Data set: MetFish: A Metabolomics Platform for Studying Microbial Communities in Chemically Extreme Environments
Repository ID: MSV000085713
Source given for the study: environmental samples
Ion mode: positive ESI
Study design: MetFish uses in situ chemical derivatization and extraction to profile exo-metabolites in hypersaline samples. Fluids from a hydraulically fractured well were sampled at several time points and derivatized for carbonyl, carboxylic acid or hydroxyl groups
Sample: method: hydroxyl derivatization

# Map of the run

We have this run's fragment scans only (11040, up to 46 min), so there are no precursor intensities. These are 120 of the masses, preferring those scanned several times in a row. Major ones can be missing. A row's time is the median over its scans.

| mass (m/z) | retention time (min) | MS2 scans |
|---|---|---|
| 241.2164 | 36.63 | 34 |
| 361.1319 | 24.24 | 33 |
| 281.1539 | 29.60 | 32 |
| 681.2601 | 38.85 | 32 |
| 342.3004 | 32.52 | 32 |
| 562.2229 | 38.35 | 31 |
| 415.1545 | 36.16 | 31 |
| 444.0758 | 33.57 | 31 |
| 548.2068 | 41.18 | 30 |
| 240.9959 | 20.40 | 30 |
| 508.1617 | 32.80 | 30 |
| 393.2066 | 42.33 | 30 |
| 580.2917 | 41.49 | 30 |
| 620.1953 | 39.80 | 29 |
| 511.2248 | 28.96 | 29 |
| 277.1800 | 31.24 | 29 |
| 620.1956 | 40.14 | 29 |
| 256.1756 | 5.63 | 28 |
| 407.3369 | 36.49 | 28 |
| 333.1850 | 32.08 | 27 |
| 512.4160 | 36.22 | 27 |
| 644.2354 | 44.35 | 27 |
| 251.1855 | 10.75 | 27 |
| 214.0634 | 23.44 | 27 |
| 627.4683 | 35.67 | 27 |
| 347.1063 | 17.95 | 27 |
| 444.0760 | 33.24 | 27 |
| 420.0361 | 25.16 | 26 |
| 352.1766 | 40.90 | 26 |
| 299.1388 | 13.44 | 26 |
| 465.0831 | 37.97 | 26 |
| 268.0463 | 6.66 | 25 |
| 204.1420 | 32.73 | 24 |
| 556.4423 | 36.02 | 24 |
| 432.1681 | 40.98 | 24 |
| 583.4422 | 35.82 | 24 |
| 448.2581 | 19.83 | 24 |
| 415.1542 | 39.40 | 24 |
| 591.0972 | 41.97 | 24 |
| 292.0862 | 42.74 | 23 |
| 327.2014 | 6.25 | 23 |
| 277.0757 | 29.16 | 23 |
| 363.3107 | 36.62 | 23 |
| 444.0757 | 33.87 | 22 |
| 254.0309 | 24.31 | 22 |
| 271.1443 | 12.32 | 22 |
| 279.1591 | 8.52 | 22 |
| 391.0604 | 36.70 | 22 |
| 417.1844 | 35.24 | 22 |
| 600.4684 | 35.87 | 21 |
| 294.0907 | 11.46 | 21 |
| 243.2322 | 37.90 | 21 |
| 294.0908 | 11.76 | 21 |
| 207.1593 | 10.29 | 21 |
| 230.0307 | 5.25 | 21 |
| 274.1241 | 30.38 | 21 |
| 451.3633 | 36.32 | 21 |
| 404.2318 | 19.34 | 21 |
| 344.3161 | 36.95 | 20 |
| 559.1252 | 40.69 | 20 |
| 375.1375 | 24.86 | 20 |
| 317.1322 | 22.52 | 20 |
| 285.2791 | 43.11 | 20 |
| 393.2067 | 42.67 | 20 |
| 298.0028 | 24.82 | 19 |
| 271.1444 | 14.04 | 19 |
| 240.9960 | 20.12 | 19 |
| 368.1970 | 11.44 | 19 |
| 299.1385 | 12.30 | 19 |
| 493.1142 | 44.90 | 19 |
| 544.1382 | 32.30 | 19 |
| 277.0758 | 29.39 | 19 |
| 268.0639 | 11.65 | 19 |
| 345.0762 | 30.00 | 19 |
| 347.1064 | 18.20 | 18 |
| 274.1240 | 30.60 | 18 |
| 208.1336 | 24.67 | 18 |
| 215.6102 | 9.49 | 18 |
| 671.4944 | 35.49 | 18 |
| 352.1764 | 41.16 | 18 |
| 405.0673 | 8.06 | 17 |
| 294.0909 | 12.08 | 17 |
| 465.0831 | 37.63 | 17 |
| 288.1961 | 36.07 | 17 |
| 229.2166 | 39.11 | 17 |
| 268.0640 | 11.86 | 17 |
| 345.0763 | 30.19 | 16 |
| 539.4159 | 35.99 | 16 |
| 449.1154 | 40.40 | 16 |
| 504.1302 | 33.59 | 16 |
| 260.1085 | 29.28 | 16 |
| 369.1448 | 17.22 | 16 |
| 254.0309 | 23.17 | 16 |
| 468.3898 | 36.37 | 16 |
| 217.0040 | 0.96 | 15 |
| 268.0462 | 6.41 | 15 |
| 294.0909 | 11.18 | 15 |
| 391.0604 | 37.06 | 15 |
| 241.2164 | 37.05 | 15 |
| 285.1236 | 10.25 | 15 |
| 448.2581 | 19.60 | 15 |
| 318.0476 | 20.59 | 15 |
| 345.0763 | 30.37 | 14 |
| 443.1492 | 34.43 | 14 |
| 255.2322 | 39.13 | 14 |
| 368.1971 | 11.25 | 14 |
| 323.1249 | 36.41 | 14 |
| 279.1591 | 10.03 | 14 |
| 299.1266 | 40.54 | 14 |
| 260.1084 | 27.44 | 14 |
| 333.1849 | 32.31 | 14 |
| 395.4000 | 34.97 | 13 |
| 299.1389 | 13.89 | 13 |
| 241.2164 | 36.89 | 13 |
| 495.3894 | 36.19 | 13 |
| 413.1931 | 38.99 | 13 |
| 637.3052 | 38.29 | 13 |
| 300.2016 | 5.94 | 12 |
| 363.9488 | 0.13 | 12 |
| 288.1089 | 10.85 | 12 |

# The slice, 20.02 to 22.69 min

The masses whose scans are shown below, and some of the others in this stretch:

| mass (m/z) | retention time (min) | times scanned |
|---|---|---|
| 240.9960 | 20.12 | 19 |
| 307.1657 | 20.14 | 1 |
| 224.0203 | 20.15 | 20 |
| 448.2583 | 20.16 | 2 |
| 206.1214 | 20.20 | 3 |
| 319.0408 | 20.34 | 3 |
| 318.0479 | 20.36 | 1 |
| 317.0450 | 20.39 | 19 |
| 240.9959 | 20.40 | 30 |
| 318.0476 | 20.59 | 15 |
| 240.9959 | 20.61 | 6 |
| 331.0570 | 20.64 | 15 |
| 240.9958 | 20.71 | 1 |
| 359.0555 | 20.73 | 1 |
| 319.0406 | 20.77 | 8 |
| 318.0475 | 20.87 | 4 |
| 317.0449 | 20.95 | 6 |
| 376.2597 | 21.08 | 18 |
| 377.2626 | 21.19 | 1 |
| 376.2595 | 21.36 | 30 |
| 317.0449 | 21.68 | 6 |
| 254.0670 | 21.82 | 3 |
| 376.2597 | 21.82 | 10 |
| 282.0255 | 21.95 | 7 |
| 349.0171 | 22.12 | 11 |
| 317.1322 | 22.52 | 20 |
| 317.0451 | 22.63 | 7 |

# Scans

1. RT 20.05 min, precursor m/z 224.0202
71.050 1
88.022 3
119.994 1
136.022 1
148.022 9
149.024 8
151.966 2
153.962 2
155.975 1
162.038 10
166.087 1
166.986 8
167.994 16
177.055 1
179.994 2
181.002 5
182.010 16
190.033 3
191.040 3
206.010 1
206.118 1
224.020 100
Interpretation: Mass differences fit H2S to 190.033, C2H2O to 182.010. Likely 1-(1,3-benzothiazol-2-ylsulfanyl)propan-2-one, CC(=O)CSc1nc2ccccc2s1 (C10H9NOS2, [M+H]+). Estimated probability 0.75. Class: Benzothiazoles.
Possible structures for C10H9NOS2 [M+H]+ (probability):
  1-(1,3-benzothiazol-2-ylsulfanyl)propan-2-one, CC(=O)CSc1nc2ccccc2s1, p=0.75
  none of these, p=0.25

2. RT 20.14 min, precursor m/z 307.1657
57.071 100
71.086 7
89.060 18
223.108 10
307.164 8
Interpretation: Assigned product ions: 223.108 C11H15N2O3+, 71.086 C5H11+, 57.071 C4H9+. Tentative composition C16H23N2O4+. Estimated probability 0.77.

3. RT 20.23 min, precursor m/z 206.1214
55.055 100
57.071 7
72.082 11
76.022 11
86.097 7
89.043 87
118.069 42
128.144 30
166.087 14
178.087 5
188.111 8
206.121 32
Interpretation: Ion C9H20NO2S+, likely [M+H]+ of C9H19NO2S; structure open. Estimated probability 0.79.

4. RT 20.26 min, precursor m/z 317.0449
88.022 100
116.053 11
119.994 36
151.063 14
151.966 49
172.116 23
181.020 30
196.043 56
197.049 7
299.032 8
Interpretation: Ranked ion formulas (unconfirmed): C11H13N2O7S+ 0.25. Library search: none.

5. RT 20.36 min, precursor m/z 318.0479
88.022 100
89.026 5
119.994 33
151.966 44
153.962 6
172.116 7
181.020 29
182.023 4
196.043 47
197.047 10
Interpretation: Ranked ion formulas (unconfirmed): C8H16NO10S+ 0.19. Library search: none.

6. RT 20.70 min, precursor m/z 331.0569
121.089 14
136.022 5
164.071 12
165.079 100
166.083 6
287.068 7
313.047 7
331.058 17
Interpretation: Tentative composition C16H15N2O2S2+. Estimated probability 0.51.

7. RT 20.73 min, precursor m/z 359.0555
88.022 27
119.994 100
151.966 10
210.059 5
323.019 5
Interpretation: Ranked ion formulas (unconfirmed): C13H15N2O8S+ 0.28. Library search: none.

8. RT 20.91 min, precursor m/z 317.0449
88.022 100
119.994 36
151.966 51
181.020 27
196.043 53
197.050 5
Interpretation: Ranked ion formulas (unconfirmed): C11H13N2O7S+ 0.24. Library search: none.

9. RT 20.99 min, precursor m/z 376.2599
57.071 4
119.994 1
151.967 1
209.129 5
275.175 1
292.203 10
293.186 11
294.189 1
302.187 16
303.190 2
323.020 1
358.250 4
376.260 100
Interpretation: Mass differences fit H2O to 358.250. Likely CC(C)(C)C(=O)Nc1cc(NC(=O)C(C)(C)C)cc(NC(=O)C(C)(C)C)c1 (C21H33N3O3, [M+H]+). Estimated probability 0.76. Class: Benzene and substituted derivatives.
Possible structures for C21H33N3O3 [M+H]+ (probability):
  CC(C)(C)C(=O)Nc1cc(NC(=O)C(C)(C)C)cc(NC(=O)C(C)(C)C)c1, p=0.76
  none of these, p=0.24

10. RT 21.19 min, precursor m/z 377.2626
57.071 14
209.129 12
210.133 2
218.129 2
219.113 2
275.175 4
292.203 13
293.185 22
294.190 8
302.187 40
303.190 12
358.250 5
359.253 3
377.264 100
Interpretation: Likely CC(C)(C)C(=O)Nc1cc(NC(=O)C(C)(C)C)cc(NC(=O)C(C)(C)C)c1 (C21H33N3O3, [M+H]+). The selected precursor is its M+1 isotope peak. Estimated probability 0.71.

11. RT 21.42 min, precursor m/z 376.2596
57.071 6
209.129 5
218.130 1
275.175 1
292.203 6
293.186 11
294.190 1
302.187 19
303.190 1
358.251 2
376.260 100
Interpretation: Mass differences fit H2O to 358.251. Fragment formulas: 302.187 C17H24N3O2+, 293.186 C16H25N2O3+. Likely CC(C)(C)C(=O)Nc1cc(NC(=O)C(C)(C)C)cc(NC(=O)C(C)(C)C)c1 (C21H33N3O3, [M+H]+). Estimated probability 0.76. Class: Benzene and substituted derivatives.
Possible structures for C21H33N3O3 [M+H]+ (probability):
  CC(C)(C)C(=O)Nc1cc(NC(=O)C(C)(C)C)cc(NC(=O)C(C)(C)C)c1, p=0.76
  none of these, p=0.24

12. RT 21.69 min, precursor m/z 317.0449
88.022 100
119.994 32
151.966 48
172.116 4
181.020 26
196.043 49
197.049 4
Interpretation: Ranked ion formulas (unconfirmed): C11H13N2O7S+ 0.25. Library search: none.

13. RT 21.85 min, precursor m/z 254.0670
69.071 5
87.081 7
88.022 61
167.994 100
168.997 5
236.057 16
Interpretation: Mass differences fit H2O to 236.057. Fragment formulas: 167.994 C7H6NS2+, 88.022 C3H6NS+. Ion C12H16NOS2+, likely [M+H]+ of C12H15NOS2; structure open. Estimated probability 0.88. Class: Benzothiazoles.
Possible structures for C12H15NOS2 [M+H]+ (probability):
  4-(1,3-benzothiazol-2-ylsulfanyl)-2-methylbutan-2-ol, CC(C)(O)CCSc1nc2ccccc2s1, p=0.04
  5-(1,3-benzothiazol-2-ylsulfanyl)pentan-1-ol, OCCCCCSc1nc2ccccc2s1, p=0.04
  3-(1,3-benzothiazol-2-ylsulfanyl)pentan-3-ol, CCC(O)(CC)Sc1nc2ccccc2s1, p=0.03
  none of these, p=0.89

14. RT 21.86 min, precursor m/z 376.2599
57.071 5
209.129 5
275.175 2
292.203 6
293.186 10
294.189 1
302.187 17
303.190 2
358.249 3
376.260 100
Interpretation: Likely CC(C)(C)C(=O)Nc1cc(NC(=O)C(C)(C)C)cc(NC(=O)C(C)(C)C)c1 (C21H33N3O3, [M+H]+). Estimated probability 0.76. Class: Benzene and substituted derivatives.
Possible structures for C21H33N3O3 [M+H]+ (probability):
  CC(C)(C)C(=O)Nc1cc(NC(=O)C(C)(C)C)cc(NC(=O)C(C)(C)C)c1, p=0.76
  none of these, p=0.24

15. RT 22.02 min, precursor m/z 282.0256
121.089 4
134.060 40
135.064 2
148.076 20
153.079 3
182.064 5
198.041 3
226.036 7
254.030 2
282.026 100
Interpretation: Ranked ion formulas (unconfirmed): C12H12NO3S2+ 0.70. If right, neutral C12H11NO3S2, [M+H]+. Under C12H12NO3S2+: fragment formulas: 226.036 C10H12NOS2+, 182.064 C9H12NOS+, 148.076 C9H10NO+, 134.060 C8H8NO+. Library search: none.

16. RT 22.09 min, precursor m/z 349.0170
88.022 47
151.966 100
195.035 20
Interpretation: Ranked ion formulas (unconfirmed): C11H13N2O7S2+ 0.15. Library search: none.

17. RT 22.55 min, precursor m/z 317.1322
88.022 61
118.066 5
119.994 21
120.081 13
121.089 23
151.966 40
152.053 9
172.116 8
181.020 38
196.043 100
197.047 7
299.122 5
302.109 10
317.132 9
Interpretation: Ion C17H21N2O2S+, likely [M+H]+ of C17H20N2O2S; structure open. Estimated probability 0.79. Class: Thioethers. A better scan would help confirm this.

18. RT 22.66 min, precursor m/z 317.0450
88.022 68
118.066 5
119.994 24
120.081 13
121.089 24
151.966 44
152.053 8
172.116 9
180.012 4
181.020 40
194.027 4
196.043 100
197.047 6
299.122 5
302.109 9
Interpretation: Ranked ion formulas (unconfirmed): C11H13N2O7S+ 0.22. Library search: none.

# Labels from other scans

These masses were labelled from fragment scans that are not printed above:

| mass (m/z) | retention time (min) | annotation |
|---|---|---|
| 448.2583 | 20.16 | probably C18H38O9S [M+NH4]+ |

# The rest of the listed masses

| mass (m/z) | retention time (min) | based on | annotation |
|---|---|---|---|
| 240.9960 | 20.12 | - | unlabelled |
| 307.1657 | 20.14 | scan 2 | tentatively C16H23N2O4+ |
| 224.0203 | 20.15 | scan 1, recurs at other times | likely 1-(1,3-benzothiazol-2-ylsulfanyl)propan-2-one, C10H9NOS2 [M+H]+, usually a lab contaminant (perhaps background, or a peak's tail) |
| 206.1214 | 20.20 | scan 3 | probably C9H19NO2S [M+H]+ |
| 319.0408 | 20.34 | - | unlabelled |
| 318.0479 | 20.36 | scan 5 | unlabelled |
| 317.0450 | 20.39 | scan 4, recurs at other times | unlabelled (perhaps background, or a peak's tail) |
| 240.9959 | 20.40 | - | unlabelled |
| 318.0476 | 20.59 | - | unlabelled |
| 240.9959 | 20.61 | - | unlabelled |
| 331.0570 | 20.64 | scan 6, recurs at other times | tentatively C16H15N2O2S2+ (perhaps background, or a peak's tail) |
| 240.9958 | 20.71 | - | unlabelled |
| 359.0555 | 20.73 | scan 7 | unlabelled |
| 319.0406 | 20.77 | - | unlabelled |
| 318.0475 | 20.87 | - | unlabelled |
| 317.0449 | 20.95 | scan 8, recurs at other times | unlabelled (perhaps background, or a peak's tail) |
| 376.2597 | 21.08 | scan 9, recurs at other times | likely CC(C)(C)C(=O)Nc1cc(NC(=O)C(C)(C)C)cc(NC(=O)C(C)(C)C)c1, C21H33N3O3 [M+H]+, usually a lab contaminant (perhaps background, or a peak's tail) |
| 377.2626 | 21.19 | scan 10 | perhaps an isotope peak of C21H34N3O3+ |
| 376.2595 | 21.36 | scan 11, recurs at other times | likely CC(C)(C)C(=O)Nc1cc(NC(=O)C(C)(C)C)cc(NC(=O)C(C)(C)C)c1, C21H33N3O3 [M+H]+, usually a lab contaminant (perhaps background, or a peak's tail) |
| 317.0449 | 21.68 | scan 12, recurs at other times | unlabelled (perhaps background, or a peak's tail) |
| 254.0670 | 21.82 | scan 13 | probably C12H15NOS2 [M+H]+ |
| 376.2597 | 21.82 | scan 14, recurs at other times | likely CC(C)(C)C(=O)Nc1cc(NC(=O)C(C)(C)C)cc(NC(=O)C(C)(C)C)c1, C21H33N3O3 [M+H]+, usually a lab contaminant (perhaps background, or a peak's tail) |
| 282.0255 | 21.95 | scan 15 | unlabelled |
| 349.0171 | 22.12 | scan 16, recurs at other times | unlabelled (perhaps background, or a peak's tail) |
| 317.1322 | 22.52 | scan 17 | probably C17H20N2O2S [M+H]+ |
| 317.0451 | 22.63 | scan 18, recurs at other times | unlabelled (perhaps background, or a peak's tail) |